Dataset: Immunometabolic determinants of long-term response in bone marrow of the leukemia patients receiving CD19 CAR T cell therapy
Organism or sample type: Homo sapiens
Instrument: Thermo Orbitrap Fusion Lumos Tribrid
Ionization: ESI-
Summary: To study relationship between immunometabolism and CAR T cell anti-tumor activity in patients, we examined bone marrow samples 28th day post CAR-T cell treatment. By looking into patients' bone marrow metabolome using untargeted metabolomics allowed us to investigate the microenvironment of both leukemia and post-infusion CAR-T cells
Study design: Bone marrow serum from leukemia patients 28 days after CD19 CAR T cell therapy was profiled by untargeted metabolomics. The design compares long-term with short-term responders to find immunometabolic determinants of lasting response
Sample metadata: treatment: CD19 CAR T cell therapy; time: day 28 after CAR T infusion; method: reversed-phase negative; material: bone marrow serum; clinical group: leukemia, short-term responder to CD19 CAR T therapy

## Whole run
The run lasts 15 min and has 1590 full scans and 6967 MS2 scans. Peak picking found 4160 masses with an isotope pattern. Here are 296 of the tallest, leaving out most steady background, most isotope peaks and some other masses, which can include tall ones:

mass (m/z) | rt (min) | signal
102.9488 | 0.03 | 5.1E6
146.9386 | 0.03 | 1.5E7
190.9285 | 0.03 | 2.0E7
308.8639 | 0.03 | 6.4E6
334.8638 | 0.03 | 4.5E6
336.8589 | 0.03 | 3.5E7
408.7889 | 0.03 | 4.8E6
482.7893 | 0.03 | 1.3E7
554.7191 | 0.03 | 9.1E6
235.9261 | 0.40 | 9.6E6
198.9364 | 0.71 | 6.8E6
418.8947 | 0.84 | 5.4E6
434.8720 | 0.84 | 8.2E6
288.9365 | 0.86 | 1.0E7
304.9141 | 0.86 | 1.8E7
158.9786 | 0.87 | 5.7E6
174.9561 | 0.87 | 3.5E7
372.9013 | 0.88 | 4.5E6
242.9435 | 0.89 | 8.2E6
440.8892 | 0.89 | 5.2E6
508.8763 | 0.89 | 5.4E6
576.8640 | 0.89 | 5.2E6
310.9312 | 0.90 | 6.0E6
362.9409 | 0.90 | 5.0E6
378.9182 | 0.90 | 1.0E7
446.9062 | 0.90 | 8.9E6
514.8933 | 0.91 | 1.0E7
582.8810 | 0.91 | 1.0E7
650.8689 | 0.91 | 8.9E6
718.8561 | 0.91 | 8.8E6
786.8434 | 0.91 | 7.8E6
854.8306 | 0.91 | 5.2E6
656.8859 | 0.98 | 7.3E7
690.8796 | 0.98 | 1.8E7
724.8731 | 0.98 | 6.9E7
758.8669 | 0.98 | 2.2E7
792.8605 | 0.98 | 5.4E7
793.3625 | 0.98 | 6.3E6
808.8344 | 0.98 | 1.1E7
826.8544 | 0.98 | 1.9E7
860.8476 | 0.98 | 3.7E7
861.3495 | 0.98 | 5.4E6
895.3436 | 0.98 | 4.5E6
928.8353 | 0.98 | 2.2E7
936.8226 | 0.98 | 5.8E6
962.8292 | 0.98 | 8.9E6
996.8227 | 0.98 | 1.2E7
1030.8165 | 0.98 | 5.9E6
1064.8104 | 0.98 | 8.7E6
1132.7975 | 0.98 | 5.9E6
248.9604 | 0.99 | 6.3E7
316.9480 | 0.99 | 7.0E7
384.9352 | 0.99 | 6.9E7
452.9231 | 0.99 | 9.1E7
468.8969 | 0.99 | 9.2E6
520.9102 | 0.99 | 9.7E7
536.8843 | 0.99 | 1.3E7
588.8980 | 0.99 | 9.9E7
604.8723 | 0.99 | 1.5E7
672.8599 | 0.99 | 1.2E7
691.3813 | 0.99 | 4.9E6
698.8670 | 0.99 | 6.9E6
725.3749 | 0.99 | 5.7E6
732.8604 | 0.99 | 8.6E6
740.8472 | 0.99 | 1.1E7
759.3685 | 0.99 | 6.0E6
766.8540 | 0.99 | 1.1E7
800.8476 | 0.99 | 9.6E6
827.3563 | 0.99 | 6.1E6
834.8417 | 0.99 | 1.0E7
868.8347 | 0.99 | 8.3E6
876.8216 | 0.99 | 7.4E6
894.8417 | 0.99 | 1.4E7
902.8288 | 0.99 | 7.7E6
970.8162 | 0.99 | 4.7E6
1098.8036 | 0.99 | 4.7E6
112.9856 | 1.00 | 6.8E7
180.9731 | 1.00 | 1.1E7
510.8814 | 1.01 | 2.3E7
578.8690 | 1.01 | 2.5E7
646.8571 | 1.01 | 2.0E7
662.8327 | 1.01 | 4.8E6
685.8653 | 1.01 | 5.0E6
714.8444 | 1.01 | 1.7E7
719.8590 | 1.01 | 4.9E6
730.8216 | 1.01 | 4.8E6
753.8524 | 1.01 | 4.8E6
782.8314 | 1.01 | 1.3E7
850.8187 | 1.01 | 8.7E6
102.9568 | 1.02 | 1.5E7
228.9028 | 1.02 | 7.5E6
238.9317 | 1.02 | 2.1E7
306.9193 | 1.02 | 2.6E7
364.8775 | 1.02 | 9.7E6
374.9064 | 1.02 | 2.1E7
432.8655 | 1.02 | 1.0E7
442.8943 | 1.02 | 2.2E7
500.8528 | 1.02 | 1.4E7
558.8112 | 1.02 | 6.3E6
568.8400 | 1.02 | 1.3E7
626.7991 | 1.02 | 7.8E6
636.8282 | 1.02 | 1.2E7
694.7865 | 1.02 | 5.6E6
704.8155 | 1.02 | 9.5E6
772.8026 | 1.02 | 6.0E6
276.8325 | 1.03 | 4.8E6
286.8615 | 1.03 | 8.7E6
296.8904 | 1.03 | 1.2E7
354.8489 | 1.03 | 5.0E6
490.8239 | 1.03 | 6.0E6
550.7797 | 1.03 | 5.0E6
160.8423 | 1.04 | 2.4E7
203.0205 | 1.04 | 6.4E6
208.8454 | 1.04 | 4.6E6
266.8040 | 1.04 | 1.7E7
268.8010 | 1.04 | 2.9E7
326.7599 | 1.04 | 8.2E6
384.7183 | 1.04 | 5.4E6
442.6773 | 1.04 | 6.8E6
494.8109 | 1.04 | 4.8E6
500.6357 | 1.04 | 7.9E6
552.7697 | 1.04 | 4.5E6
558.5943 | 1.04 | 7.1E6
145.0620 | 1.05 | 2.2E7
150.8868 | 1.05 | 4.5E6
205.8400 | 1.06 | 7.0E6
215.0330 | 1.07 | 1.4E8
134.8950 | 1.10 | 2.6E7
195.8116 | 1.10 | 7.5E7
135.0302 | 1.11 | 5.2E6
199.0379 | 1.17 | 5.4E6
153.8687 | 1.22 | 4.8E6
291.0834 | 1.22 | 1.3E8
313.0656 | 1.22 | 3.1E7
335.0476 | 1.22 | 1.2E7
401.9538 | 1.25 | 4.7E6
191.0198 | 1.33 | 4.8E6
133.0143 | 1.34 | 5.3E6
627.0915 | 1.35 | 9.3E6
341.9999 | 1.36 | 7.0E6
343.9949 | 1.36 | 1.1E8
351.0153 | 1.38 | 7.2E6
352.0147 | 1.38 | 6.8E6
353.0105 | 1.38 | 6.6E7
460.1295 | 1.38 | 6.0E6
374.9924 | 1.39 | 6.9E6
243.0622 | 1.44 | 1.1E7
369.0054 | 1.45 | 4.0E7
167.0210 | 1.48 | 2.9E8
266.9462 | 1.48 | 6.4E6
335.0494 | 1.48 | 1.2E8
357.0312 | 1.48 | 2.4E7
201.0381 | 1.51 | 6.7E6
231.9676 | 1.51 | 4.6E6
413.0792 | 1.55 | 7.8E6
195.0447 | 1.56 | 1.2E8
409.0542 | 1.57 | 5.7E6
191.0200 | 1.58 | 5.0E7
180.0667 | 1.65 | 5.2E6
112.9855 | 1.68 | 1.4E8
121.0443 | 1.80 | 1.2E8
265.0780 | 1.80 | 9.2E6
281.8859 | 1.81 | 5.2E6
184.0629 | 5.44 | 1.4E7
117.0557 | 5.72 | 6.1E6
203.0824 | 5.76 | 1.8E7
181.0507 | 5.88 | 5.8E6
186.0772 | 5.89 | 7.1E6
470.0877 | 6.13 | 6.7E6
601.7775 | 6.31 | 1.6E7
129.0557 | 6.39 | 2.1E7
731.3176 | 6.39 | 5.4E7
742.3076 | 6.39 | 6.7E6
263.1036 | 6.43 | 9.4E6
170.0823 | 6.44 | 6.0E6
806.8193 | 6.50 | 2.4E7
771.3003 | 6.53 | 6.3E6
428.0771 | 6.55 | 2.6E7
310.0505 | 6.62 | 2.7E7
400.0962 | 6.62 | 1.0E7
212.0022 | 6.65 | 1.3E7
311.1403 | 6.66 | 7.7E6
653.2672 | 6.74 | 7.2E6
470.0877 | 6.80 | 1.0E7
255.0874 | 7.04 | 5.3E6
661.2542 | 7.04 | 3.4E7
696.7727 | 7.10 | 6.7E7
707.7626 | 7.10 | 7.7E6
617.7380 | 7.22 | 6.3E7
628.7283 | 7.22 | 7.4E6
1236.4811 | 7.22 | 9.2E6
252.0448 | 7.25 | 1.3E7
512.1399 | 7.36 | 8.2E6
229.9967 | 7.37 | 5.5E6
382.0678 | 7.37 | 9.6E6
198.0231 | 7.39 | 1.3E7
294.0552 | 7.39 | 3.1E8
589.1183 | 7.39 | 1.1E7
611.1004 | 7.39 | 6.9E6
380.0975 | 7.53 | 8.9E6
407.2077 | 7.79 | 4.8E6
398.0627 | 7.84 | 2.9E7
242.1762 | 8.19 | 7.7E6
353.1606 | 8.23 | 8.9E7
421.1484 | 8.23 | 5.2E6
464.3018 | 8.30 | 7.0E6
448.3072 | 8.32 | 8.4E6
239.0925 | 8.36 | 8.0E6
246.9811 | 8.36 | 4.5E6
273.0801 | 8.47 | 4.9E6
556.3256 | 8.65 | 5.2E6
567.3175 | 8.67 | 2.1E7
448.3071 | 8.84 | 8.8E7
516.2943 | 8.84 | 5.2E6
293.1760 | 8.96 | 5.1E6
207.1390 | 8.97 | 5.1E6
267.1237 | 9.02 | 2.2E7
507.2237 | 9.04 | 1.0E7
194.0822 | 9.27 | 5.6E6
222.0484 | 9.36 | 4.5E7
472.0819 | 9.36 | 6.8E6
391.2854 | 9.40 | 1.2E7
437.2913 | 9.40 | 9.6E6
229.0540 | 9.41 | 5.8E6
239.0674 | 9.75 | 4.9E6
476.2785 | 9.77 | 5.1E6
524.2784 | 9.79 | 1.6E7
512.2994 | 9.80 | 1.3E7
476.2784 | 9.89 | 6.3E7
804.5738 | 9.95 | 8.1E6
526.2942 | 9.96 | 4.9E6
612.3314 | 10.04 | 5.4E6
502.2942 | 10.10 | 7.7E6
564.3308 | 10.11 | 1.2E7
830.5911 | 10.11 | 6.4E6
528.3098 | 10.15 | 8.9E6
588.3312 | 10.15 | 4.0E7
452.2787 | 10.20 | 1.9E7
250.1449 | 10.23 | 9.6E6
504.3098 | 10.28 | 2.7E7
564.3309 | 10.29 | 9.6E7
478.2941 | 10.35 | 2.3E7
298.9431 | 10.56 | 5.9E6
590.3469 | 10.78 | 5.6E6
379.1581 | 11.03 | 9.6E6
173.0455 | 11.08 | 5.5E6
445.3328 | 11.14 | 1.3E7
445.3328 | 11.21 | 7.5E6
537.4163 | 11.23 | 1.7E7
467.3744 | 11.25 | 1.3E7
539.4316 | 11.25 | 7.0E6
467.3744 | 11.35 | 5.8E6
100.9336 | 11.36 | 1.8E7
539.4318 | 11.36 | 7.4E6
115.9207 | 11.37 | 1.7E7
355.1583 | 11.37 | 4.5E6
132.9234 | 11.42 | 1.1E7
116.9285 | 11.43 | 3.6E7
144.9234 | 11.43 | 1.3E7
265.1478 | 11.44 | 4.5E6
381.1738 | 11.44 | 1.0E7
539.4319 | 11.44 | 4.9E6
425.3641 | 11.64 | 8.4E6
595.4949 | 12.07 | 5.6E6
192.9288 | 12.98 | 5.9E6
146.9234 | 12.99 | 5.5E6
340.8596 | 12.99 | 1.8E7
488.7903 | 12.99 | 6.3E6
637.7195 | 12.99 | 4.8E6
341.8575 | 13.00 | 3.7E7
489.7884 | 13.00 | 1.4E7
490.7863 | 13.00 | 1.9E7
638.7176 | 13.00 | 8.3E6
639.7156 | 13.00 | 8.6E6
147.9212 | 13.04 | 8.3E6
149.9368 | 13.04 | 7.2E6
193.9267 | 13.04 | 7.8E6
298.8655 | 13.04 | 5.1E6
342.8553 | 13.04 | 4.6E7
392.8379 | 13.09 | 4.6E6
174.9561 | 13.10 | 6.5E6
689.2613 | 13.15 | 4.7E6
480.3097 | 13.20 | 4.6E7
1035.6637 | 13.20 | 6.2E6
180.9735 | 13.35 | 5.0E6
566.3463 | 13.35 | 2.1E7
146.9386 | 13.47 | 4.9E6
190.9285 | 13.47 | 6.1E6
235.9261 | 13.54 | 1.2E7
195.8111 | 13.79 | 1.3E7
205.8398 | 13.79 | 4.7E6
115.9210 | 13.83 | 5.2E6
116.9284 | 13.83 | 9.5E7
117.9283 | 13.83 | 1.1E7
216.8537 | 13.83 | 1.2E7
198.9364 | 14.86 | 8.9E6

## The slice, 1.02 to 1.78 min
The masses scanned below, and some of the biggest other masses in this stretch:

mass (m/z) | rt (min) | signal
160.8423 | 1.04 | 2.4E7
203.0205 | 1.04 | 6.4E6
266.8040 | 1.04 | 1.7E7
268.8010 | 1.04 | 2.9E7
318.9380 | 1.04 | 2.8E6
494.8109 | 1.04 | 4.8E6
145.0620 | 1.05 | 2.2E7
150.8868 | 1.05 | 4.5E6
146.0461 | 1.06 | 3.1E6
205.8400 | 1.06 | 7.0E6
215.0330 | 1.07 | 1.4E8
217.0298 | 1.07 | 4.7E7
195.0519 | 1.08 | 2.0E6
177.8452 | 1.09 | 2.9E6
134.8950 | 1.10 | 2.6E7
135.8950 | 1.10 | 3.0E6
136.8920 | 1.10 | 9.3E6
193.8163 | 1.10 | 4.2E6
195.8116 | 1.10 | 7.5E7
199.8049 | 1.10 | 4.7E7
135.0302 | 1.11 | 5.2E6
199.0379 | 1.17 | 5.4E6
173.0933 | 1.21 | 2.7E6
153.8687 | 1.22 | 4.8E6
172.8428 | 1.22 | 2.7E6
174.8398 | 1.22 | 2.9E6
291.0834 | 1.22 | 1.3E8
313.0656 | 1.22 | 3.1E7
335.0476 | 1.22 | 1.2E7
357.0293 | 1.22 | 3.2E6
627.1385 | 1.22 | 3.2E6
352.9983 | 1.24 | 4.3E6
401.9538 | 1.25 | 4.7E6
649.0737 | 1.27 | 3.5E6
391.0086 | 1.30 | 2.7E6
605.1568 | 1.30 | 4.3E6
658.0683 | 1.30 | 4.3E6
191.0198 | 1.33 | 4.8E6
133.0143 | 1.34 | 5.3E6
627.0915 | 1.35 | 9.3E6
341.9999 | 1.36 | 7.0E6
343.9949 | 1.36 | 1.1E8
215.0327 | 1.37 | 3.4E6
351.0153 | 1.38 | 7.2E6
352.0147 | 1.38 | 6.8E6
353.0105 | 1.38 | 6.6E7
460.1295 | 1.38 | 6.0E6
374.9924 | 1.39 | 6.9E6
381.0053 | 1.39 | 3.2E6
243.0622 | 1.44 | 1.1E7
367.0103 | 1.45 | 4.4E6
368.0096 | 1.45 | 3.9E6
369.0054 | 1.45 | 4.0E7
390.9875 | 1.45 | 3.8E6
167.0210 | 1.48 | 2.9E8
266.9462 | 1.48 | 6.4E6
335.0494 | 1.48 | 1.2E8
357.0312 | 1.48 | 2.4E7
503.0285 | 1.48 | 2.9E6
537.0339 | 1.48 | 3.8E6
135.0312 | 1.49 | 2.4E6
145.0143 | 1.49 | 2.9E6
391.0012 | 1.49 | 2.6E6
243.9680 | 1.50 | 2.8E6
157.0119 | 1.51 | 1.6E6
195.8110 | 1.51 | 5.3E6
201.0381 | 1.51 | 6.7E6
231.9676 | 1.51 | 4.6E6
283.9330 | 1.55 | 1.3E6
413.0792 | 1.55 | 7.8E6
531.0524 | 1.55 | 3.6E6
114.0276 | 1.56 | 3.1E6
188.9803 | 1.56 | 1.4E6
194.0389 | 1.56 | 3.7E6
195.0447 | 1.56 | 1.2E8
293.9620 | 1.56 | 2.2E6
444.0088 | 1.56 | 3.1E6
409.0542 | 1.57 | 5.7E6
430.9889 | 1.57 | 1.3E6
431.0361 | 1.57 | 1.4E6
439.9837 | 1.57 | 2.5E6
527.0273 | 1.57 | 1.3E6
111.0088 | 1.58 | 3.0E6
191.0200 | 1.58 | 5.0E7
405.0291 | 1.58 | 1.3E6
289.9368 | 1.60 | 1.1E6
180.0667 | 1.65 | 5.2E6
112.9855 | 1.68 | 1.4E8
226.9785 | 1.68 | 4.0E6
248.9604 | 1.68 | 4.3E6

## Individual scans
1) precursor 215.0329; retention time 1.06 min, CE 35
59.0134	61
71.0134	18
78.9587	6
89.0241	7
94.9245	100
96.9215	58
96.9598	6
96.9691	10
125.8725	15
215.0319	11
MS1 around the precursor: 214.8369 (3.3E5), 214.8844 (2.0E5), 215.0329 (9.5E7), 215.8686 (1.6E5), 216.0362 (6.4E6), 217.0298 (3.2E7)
Reads as inorganic or metal-containing ion. Confidence 0.80.

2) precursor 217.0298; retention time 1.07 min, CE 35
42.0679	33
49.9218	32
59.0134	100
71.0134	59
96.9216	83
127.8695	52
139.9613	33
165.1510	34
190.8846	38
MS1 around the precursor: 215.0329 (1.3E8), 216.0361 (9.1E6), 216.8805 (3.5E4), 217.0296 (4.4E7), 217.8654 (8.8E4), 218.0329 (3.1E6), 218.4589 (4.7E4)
Reads as inorganic or metal-containing ion. This scan alone may not settle the call. Confidence 0.78.

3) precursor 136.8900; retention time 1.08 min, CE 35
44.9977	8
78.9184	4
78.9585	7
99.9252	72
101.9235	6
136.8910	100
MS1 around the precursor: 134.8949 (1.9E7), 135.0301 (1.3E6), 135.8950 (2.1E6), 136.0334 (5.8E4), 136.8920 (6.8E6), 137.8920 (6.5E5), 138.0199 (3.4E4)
Reads as inorganic or metal-containing ion. Confidence 0.80.

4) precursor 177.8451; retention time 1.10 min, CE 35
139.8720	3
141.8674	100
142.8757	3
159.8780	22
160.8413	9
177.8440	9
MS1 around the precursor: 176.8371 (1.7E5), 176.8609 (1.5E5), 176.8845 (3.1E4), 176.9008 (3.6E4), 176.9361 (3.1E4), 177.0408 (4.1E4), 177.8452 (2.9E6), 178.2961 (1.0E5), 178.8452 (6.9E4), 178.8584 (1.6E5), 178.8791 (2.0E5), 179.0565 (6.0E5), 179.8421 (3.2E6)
Reads as inorganic or metal-containing ion. Confidence 0.80.

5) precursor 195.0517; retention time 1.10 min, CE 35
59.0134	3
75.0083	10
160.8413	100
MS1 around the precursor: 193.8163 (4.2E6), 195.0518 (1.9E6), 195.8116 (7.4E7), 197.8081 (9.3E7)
Ion formula C6H11O7-; adduct and structure open. Much of the strong signal is not assigned to this ion.

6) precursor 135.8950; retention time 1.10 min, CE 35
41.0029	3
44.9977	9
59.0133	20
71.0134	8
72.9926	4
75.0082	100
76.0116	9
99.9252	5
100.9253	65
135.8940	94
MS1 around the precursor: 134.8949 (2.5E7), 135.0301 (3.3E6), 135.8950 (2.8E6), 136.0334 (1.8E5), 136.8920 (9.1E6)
Reads as inorganic or metal-containing ion. This scan alone may not settle the call. Confidence 0.78.

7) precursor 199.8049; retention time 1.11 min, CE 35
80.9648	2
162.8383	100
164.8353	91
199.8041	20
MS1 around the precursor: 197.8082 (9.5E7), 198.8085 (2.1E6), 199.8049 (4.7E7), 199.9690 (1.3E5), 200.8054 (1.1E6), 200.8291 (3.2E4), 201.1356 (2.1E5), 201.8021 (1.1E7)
Reads as inorganic or metal-containing ion. Confidence 0.80.

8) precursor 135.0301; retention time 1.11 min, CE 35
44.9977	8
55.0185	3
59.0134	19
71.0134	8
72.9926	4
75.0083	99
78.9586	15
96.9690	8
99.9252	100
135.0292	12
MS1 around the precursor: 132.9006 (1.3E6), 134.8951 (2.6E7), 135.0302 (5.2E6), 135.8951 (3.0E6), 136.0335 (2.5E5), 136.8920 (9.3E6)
Ion formula C4H7O5-; adduct and structure open. Confidence 1.00. The spectrum may be mixed.
Assigned peaks: m/z 135.0292 C4H7O5- precursor; m/z 75.0083 C2H3O3- loss of C2H4O2; m/z 72.9926 C2HO3- loss of C2H6O2; m/z 71.0134 C3H3O2- loss of CH2O2 + H2O; m/z 59.0134 C2H3O2- loss of C2H4O3; m/z 44.9977 CHO2- loss of C3H6O3

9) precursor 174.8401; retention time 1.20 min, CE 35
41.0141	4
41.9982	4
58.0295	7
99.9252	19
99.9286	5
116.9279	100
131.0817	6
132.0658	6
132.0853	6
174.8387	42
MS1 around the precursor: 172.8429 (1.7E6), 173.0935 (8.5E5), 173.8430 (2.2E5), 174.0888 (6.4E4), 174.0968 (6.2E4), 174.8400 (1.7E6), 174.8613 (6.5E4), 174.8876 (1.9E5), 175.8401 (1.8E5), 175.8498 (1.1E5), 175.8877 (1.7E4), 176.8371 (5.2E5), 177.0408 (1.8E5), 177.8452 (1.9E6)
Unknown.

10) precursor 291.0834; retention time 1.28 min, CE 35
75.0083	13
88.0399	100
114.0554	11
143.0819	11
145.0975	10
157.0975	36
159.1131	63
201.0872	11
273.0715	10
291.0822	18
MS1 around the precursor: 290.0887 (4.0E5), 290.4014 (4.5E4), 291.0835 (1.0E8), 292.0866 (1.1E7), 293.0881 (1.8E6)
EDTA, C10H16N2O8, [M-H]-, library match (level 2). SMILES O=C(O)CN(CCN(CC(=O)O)CC(=O)O)CC(=O)O Regioisomers cannot be ruled out by MS2.
Assigned peaks: m/z 291.0822 C10H15N2O8- precursor; m/z 273.0715 C10H13N2O7- loss of H2O; m/z 201.0872 C8H13N2O4- loss of C2H2O4; m/z 159.1131 C7H15N2O2-; m/z 157.0975 C7H13N2O2-; m/z 145.0975 C6H13N2O2-; m/z 143.0819 C6H11N2O2-; m/z 114.0554 C5H8NO2-; m/z 88.0399 C3H6NO2-; m/z 75.0083 C2H3O3-

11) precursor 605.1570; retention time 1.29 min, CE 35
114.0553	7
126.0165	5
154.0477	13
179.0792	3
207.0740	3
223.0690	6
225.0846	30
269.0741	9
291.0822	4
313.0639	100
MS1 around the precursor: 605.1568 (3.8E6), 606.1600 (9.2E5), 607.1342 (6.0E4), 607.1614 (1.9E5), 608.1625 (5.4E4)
Ion formula probably C20H30N4NaO16-. This ion alone may not settle the call. Confidence 0.88.
Assigned peaks: m/z 313.0639 C10H14N2NaO8-; m/z 269.0741 C9H14N2NaO6-; m/z 225.0846 C8H14N2NaO4-; m/z 223.0690 C8H12N2NaO4-; m/z 154.0477 C5H9NNaO3-; m/z 126.0165 C3H5NNaO3-; m/z 114.0553 C5H8NO2-

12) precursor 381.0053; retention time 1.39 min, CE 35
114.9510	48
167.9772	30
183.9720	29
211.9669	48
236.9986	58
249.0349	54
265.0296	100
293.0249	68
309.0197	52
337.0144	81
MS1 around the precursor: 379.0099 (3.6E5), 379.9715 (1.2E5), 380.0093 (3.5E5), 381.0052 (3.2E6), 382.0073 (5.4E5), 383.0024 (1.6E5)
Mass differences fit CO2 to 337.0144. Candidate ion formulas, none certain: C10H9N2O14-, score 0.15.

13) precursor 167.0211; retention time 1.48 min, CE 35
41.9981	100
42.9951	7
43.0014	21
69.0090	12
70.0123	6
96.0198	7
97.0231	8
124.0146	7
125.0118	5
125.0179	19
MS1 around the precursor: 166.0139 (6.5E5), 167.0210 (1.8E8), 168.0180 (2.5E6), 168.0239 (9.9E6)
Ion formula C5H3N4O3-; adduct and structure open. Possibly formed in the source. Confidence 1.00.
Assigned peaks: m/z 124.0146 C4H2N3O2- loss of HNCO; m/z 96.0198 C3H2N3O- loss of C2HNO2; m/z 69.0090 C2HN2O- loss of C3H2N2O2; m/z 41.9981 CNO-

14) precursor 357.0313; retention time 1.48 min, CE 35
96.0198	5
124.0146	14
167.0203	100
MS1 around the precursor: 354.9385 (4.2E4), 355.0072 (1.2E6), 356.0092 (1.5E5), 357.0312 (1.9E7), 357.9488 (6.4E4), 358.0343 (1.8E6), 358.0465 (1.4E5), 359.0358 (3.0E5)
Appears at about the same time as scan 13, and together they fit one molecule, C5H4N4O3, as [M-H]- there and [2M+Na-2H]- here. So this ion is probably C10H6N8NaO6-.
Assigned peaks: m/z 167.0203 C5H3N4O3-; m/z 124.0146 C4H2N3O2-; m/z 96.0198 C3H2N3O-

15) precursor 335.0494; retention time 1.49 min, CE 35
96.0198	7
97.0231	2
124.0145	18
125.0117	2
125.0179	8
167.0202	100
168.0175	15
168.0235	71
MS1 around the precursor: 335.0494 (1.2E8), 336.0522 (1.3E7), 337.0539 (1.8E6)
Elutes with scan 13, and the two masses fit one molecule, C5H4N4O3, as [M-H]- there and [2M-H]- here. The ion is then C10H7N8O6-.
Assigned peaks: m/z 168.0175 C6H4N2O4-•; m/z 167.0202 C5H3N4O3-; m/z 124.0145 C4H2N3O2-; m/z 96.0198 C3H2N3O-

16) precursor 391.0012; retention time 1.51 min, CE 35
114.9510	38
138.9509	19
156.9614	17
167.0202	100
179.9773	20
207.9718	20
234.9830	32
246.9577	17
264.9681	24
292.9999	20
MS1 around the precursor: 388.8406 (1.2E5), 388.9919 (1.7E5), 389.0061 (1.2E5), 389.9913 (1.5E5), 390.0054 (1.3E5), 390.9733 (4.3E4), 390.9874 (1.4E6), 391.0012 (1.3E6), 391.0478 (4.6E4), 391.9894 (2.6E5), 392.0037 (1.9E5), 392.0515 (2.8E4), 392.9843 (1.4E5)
Reads as inorganic or metal-containing ion. Confidence 0.80. The spectrum may be mixed.

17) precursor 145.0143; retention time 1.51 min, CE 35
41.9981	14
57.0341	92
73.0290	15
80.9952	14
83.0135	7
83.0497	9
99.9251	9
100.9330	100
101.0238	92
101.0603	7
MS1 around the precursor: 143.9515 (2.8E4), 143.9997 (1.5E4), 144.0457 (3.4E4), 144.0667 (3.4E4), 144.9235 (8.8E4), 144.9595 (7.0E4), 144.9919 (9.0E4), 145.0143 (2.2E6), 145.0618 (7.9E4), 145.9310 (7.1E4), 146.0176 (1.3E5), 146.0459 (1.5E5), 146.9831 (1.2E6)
Ion formula C5H5O5-; adduct and structure open. This ion alone may not settle the call. Confidence 0.98.
Assigned peaks: m/z 101.0238 C4H5O3- loss of CO2; m/z 83.0135 C4H3O2- loss of CH2O3; m/z 73.0290 C3H5O2- loss of C2O3; m/z 57.0341 C3H5O- loss of C2O4

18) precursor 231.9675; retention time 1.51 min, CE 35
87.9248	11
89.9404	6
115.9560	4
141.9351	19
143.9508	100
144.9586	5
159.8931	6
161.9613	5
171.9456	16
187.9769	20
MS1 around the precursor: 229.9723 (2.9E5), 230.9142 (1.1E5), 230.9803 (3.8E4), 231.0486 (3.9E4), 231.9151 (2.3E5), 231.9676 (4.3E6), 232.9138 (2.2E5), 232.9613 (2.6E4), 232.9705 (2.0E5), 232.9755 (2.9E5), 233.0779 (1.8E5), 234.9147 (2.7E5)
Reads as inorganic or metal-containing ion. Confidence 0.80.

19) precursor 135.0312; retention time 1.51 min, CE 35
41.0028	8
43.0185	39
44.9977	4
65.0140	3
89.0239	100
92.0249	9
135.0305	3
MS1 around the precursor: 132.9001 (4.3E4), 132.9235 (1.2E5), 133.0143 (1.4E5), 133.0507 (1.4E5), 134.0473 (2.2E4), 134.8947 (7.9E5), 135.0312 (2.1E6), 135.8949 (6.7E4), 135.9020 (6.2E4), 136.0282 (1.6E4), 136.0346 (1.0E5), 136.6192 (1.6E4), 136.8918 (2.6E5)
Ion formula C5H3N4O-; adduct and structure open. This scan alone may not settle the call.

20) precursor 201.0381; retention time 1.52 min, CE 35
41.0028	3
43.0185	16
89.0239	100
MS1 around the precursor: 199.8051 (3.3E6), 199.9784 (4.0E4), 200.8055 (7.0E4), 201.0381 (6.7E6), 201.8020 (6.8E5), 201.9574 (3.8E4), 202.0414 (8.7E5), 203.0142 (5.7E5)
Ion formula probably C6H10NaO6-. This ion alone may not settle the call. Confidence 0.77.
Assigned peaks: m/z 89.0239 C3H5O3-; m/z 43.0185 C2H3O-

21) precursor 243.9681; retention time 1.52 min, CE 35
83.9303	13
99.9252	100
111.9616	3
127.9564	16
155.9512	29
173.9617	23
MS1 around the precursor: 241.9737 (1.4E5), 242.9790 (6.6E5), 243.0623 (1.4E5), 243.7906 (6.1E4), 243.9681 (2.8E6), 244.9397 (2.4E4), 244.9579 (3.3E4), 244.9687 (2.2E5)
Reads as inorganic or metal-containing ion. Confidence 0.80.

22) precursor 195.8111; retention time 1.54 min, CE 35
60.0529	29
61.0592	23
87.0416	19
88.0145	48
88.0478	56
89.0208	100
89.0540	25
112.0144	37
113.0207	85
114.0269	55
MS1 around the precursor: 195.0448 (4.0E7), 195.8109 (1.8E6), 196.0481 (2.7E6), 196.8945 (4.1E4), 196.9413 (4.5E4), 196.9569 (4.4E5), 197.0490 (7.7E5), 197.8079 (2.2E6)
Reads as inorganic or metal-containing ion. This scan alone may not settle the call. Confidence 0.78. The spectrum may be mixed.

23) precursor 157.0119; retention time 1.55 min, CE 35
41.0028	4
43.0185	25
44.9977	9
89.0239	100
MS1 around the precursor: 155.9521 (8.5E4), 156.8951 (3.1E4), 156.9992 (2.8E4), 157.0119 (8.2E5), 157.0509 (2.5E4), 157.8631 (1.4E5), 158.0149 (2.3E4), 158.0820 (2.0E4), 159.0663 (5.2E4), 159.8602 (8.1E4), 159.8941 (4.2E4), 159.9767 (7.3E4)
Ion formula probably C4H6NaO5-. This ion alone may not settle the call. Confidence 0.58.
Assigned peaks: m/z 89.0239 C3H5O3- loss of CHNaO2; m/z 44.9977 CHO2-; m/z 43.0185 C2H3O-; m/z 41.0028 C2HO-

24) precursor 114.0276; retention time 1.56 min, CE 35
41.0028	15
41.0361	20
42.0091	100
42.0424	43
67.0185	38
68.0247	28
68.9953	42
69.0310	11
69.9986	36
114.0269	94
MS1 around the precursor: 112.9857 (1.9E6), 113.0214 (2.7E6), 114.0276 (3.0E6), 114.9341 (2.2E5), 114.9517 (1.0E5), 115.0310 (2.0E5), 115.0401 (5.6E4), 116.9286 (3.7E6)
Not annotated.

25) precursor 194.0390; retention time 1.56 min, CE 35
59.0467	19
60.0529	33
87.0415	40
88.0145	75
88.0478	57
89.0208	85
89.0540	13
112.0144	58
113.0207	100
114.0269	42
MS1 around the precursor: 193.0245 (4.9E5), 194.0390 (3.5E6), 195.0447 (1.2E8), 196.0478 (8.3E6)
Likely magnesium adduct ion: MgC3H10N2O6-. Confidence 0.55.

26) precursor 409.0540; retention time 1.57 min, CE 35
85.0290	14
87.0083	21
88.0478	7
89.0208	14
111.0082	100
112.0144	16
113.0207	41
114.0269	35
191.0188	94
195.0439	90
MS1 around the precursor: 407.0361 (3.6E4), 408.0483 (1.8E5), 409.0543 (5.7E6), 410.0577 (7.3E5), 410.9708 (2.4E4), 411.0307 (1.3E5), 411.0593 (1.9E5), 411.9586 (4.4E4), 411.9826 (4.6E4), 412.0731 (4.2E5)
Unassigned.

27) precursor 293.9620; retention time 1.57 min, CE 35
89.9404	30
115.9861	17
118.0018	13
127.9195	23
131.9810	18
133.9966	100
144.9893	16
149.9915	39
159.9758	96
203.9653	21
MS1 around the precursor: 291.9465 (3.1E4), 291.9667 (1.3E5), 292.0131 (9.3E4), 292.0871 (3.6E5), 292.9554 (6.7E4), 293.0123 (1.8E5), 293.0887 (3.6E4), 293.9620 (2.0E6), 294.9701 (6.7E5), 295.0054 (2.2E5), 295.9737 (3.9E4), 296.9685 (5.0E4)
Reads as inorganic or metal-containing ion. Confidence 0.80.

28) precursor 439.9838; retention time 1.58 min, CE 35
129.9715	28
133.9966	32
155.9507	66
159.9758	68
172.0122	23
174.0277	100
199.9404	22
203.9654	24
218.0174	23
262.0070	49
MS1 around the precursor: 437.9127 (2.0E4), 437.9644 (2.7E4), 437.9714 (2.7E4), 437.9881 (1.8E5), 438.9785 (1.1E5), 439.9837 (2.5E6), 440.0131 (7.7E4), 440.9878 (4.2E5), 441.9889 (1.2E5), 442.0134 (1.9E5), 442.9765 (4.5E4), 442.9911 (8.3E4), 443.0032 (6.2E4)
Likely iron adduct ion: FeC11H16N2O11S-. Confidence 0.55.

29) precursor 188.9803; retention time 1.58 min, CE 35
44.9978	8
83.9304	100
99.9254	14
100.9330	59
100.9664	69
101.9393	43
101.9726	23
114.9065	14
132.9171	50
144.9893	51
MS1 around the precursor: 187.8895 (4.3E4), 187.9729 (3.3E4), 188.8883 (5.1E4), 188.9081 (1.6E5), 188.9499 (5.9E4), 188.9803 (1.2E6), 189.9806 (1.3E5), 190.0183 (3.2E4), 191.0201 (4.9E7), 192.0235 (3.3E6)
Reads as inorganic or metal-containing ion. Confidence 0.80.

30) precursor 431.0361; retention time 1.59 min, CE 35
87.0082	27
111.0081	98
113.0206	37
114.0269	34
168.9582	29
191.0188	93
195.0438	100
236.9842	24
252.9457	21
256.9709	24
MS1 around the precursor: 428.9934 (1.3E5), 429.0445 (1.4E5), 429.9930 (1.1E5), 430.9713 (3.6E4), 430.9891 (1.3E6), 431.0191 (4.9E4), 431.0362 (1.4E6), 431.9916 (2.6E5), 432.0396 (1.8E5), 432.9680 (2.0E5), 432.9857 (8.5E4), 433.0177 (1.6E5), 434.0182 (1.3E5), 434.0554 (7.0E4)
Unknown. The spectrum may be mixed.

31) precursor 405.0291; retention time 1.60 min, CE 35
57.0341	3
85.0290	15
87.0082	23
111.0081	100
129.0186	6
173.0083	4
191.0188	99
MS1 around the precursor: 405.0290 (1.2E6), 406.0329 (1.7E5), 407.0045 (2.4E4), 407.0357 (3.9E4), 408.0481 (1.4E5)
Candidate ion formulas, none certain: C18H13O9S-, score 0.29.

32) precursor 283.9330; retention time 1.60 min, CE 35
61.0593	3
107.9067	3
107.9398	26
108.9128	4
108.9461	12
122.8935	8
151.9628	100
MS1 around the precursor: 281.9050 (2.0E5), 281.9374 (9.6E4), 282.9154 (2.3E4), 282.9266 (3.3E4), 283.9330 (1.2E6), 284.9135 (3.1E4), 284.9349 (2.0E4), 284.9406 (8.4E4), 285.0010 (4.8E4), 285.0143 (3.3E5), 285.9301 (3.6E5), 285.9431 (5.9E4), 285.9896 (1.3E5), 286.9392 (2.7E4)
Reads as inorganic or metal-containing ion. Confidence 0.80.

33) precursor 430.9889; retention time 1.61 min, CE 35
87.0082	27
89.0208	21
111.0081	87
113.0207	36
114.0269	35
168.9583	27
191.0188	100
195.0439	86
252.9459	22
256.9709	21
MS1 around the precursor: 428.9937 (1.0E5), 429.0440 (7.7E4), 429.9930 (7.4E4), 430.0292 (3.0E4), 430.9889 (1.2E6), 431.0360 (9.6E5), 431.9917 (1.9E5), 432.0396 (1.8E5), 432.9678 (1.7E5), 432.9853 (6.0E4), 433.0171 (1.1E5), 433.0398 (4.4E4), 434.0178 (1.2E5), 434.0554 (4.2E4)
Not annotated.

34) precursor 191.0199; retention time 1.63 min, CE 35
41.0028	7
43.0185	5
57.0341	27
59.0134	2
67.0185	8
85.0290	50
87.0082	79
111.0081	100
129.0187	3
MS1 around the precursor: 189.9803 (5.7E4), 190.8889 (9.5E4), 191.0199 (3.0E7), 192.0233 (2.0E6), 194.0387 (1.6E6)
[M-H]-, C6H8O7, C(=O)(O)CC(O)(CC(=O)O)C(=O)O, Citric acid [level 2]. Compound class: Organic acids and derivatives / Carboxylic acids and derivatives.
Assigned peaks: m/z 129.0187 C5H5O4- loss of CH2O3; m/z 111.0081 C5H3O3- loss of CH4O4; m/z 87.0082 C3H3O3-; m/z 85.0290 C4H5O2-; m/z 67.0185 C4H3O-; m/z 59.0134 C2H3O2- acetate or sugar cross-ring ion; m/z 57.0341 C3H5O-; m/z 43.0185 C2H3O-; m/z 41.0028 C2HO-

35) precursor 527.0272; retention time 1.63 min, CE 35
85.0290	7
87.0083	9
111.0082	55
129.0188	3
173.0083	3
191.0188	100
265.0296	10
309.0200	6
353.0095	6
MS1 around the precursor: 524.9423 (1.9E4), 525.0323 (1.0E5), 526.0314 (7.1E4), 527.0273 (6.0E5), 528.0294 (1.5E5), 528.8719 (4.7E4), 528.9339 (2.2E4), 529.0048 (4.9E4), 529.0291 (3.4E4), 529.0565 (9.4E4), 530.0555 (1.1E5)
Candidate ion formulas, none certain: C15H15N2O19-, score 0.80. If right, neutral C15H16N2O19, [M-H]-. Under C15H15N2O19-: assigned product ions: 353.0095 C9H9N2O13-, 309.0200 C8H9N2O11-, 265.0296 C7H9N2O9-, 191.0188 C6H7O7-, 111.0082 C5H3O3-, 87.0083 C3H3O3-, 85.0290 C4H5O2-.

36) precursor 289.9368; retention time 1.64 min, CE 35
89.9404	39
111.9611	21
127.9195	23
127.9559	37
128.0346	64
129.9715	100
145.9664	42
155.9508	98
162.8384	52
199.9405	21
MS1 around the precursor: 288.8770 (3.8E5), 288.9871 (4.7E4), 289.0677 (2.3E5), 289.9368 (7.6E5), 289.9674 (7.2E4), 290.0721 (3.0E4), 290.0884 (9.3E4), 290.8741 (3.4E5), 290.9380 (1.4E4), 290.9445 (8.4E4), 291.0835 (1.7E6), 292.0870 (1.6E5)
Reads as inorganic or metal-containing ion. Confidence 0.80.

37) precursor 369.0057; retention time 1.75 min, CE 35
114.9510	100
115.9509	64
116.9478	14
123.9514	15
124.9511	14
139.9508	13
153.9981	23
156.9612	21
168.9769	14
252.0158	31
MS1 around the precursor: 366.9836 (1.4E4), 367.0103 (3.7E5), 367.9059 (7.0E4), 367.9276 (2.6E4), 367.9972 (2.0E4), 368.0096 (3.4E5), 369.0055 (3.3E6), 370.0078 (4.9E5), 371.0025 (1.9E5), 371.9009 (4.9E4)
Reads as inorganic or metal-containing ion. Confidence 0.80.

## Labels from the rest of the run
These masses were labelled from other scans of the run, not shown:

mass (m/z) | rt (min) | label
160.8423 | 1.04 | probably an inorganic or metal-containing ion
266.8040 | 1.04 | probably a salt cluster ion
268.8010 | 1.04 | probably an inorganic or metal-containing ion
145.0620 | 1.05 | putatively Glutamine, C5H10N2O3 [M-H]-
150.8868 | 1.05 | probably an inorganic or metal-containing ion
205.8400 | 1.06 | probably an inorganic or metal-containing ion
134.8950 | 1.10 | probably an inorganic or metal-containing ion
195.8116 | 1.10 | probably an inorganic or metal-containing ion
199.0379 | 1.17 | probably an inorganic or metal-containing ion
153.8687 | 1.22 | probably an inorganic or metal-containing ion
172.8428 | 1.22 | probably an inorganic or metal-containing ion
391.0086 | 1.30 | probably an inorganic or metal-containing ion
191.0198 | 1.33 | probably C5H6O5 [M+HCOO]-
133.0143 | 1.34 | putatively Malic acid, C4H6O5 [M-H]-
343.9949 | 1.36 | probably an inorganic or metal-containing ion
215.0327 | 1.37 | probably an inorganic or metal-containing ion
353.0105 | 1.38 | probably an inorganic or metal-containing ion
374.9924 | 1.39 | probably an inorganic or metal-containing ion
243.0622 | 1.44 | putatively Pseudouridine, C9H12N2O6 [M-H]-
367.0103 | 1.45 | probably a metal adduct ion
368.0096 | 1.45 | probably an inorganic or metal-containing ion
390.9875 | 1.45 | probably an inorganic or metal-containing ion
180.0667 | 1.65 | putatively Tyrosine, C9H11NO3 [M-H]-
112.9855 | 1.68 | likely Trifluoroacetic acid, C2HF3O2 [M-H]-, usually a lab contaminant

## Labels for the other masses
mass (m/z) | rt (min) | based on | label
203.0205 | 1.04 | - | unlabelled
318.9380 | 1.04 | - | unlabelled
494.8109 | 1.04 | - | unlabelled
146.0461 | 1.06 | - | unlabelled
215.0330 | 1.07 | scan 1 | probably an inorganic or metal-containing ion
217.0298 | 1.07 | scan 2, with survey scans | probably an isotope peak of 215.0330
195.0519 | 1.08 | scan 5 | probably C6H11O7- (the spectrum may be mixed)
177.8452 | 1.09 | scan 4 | probably an inorganic or metal-containing ion
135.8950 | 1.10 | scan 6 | probably an inorganic or metal-containing ion
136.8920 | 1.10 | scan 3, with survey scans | probably an isotope peak of 134.8950
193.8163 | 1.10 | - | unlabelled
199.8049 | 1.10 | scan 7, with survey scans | probably an isotope peak of 197.8082
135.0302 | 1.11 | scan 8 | C4H7O5- (the spectrum may be mixed)
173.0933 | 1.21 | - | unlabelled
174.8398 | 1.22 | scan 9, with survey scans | probably an isotope peak of 172.8428
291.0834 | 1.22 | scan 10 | putatively EDTA, C10H16N2O8 [M-H]-, usually a lab contaminant
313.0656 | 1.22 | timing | probably [M+Na-2H]- of the molecule that gives 291.0834 (putatively EDTA), usually a lab contaminant
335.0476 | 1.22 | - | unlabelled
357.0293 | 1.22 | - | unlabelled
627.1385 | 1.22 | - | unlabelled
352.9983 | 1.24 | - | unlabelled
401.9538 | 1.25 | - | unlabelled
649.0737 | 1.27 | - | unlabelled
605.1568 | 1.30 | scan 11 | tentatively C20H30N4NaO16-
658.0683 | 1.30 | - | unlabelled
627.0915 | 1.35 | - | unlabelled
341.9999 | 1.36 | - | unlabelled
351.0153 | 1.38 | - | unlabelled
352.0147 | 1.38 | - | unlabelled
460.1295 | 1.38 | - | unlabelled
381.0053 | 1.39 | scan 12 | unlabelled
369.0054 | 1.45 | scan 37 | probably an inorganic or metal-containing ion
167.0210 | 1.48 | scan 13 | C5H3N4O3-, which with 335.0494 and 357.0312 fits [M-H]- of C5H4N4O3
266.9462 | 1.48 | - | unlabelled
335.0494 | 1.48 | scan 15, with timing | probably [2M-H]- of the molecule that gives 167.0210 (C5H4N4O3)
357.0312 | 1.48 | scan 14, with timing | probably [2M+Na-2H]- of the molecule that gives 167.0210 (C5H4N4O3)
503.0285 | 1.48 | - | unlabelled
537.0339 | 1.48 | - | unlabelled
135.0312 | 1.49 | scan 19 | probably C5H3N4O-
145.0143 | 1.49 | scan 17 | probably C5H5O5-
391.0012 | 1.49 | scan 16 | probably an inorganic or metal-containing ion
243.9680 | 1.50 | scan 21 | probably an inorganic or metal-containing ion
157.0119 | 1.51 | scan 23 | tentatively C4H6NaO5-
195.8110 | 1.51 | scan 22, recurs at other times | probably an inorganic or metal-containing ion (perhaps background, or a peak's tail)
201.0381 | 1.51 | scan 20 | tentatively C6H10NaO6-
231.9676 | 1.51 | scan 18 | probably an inorganic or metal-containing ion
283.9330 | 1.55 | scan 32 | probably an inorganic or metal-containing ion
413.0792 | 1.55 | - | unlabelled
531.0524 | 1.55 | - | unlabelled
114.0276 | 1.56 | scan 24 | unlabelled
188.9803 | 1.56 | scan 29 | probably an inorganic or metal-containing ion
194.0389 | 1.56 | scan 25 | probably a magnesium adduct ion
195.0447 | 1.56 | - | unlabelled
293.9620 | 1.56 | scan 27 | probably an inorganic or metal-containing ion
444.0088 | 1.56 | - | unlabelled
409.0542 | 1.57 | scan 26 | unlabelled
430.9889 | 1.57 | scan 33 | unlabelled
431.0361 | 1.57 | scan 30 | unlabelled
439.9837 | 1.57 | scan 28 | probably an iron adduct ion
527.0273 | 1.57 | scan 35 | unlabelled
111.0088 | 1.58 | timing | probably an in-source fragment of the molecule that gives 191.0200 (putatively Citric acid)
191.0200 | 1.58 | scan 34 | putatively Citric acid, C6H8O7 [M-H]-
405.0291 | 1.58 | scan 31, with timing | probably [2M+Na-2H]- of the molecule that gives 191.0200 (putatively Citric acid)
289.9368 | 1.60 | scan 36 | probably an inorganic or metal-containing ion
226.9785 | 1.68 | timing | probably [2M-H]- of the molecule that gives 112.9855 (likely Trifluoroacetic acid), usually a lab contaminant
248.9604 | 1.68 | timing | probably [2M+Na-2H]- of the molecule that gives 112.9855 (likely Trifluoroacetic acid), usually a lab contaminant

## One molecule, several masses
- At 1.22 min, 2 masses probably come from one molecule, putatively EDTA (C10H16N2O8), usually a lab contaminant: 291.0834 [M-H]- and 313.0656 [M+Na-2H]-.
- At 1.48 min, 3 masses probably come from one molecule, C5H4N4O3: 167.0210 [M-H]-, 335.0494 [2M-H]- and 357.0312 [2M+Na-2H]-.
- At 1.58 min, 3 masses probably come from one molecule, putatively Citric acid (C6H8O7): 191.0200 [M-H]-, 405.0291 [2M+Na-2H]- and 111.0088 fragment.
- At 1.68 min, 3 masses probably come from one molecule, likely Trifluoroacetic acid (C2HF3O2), usually a lab contaminant: 112.9855 [M-H]-, 226.9785 [2M-H]- and 248.9604 [2M+Na-2H]-.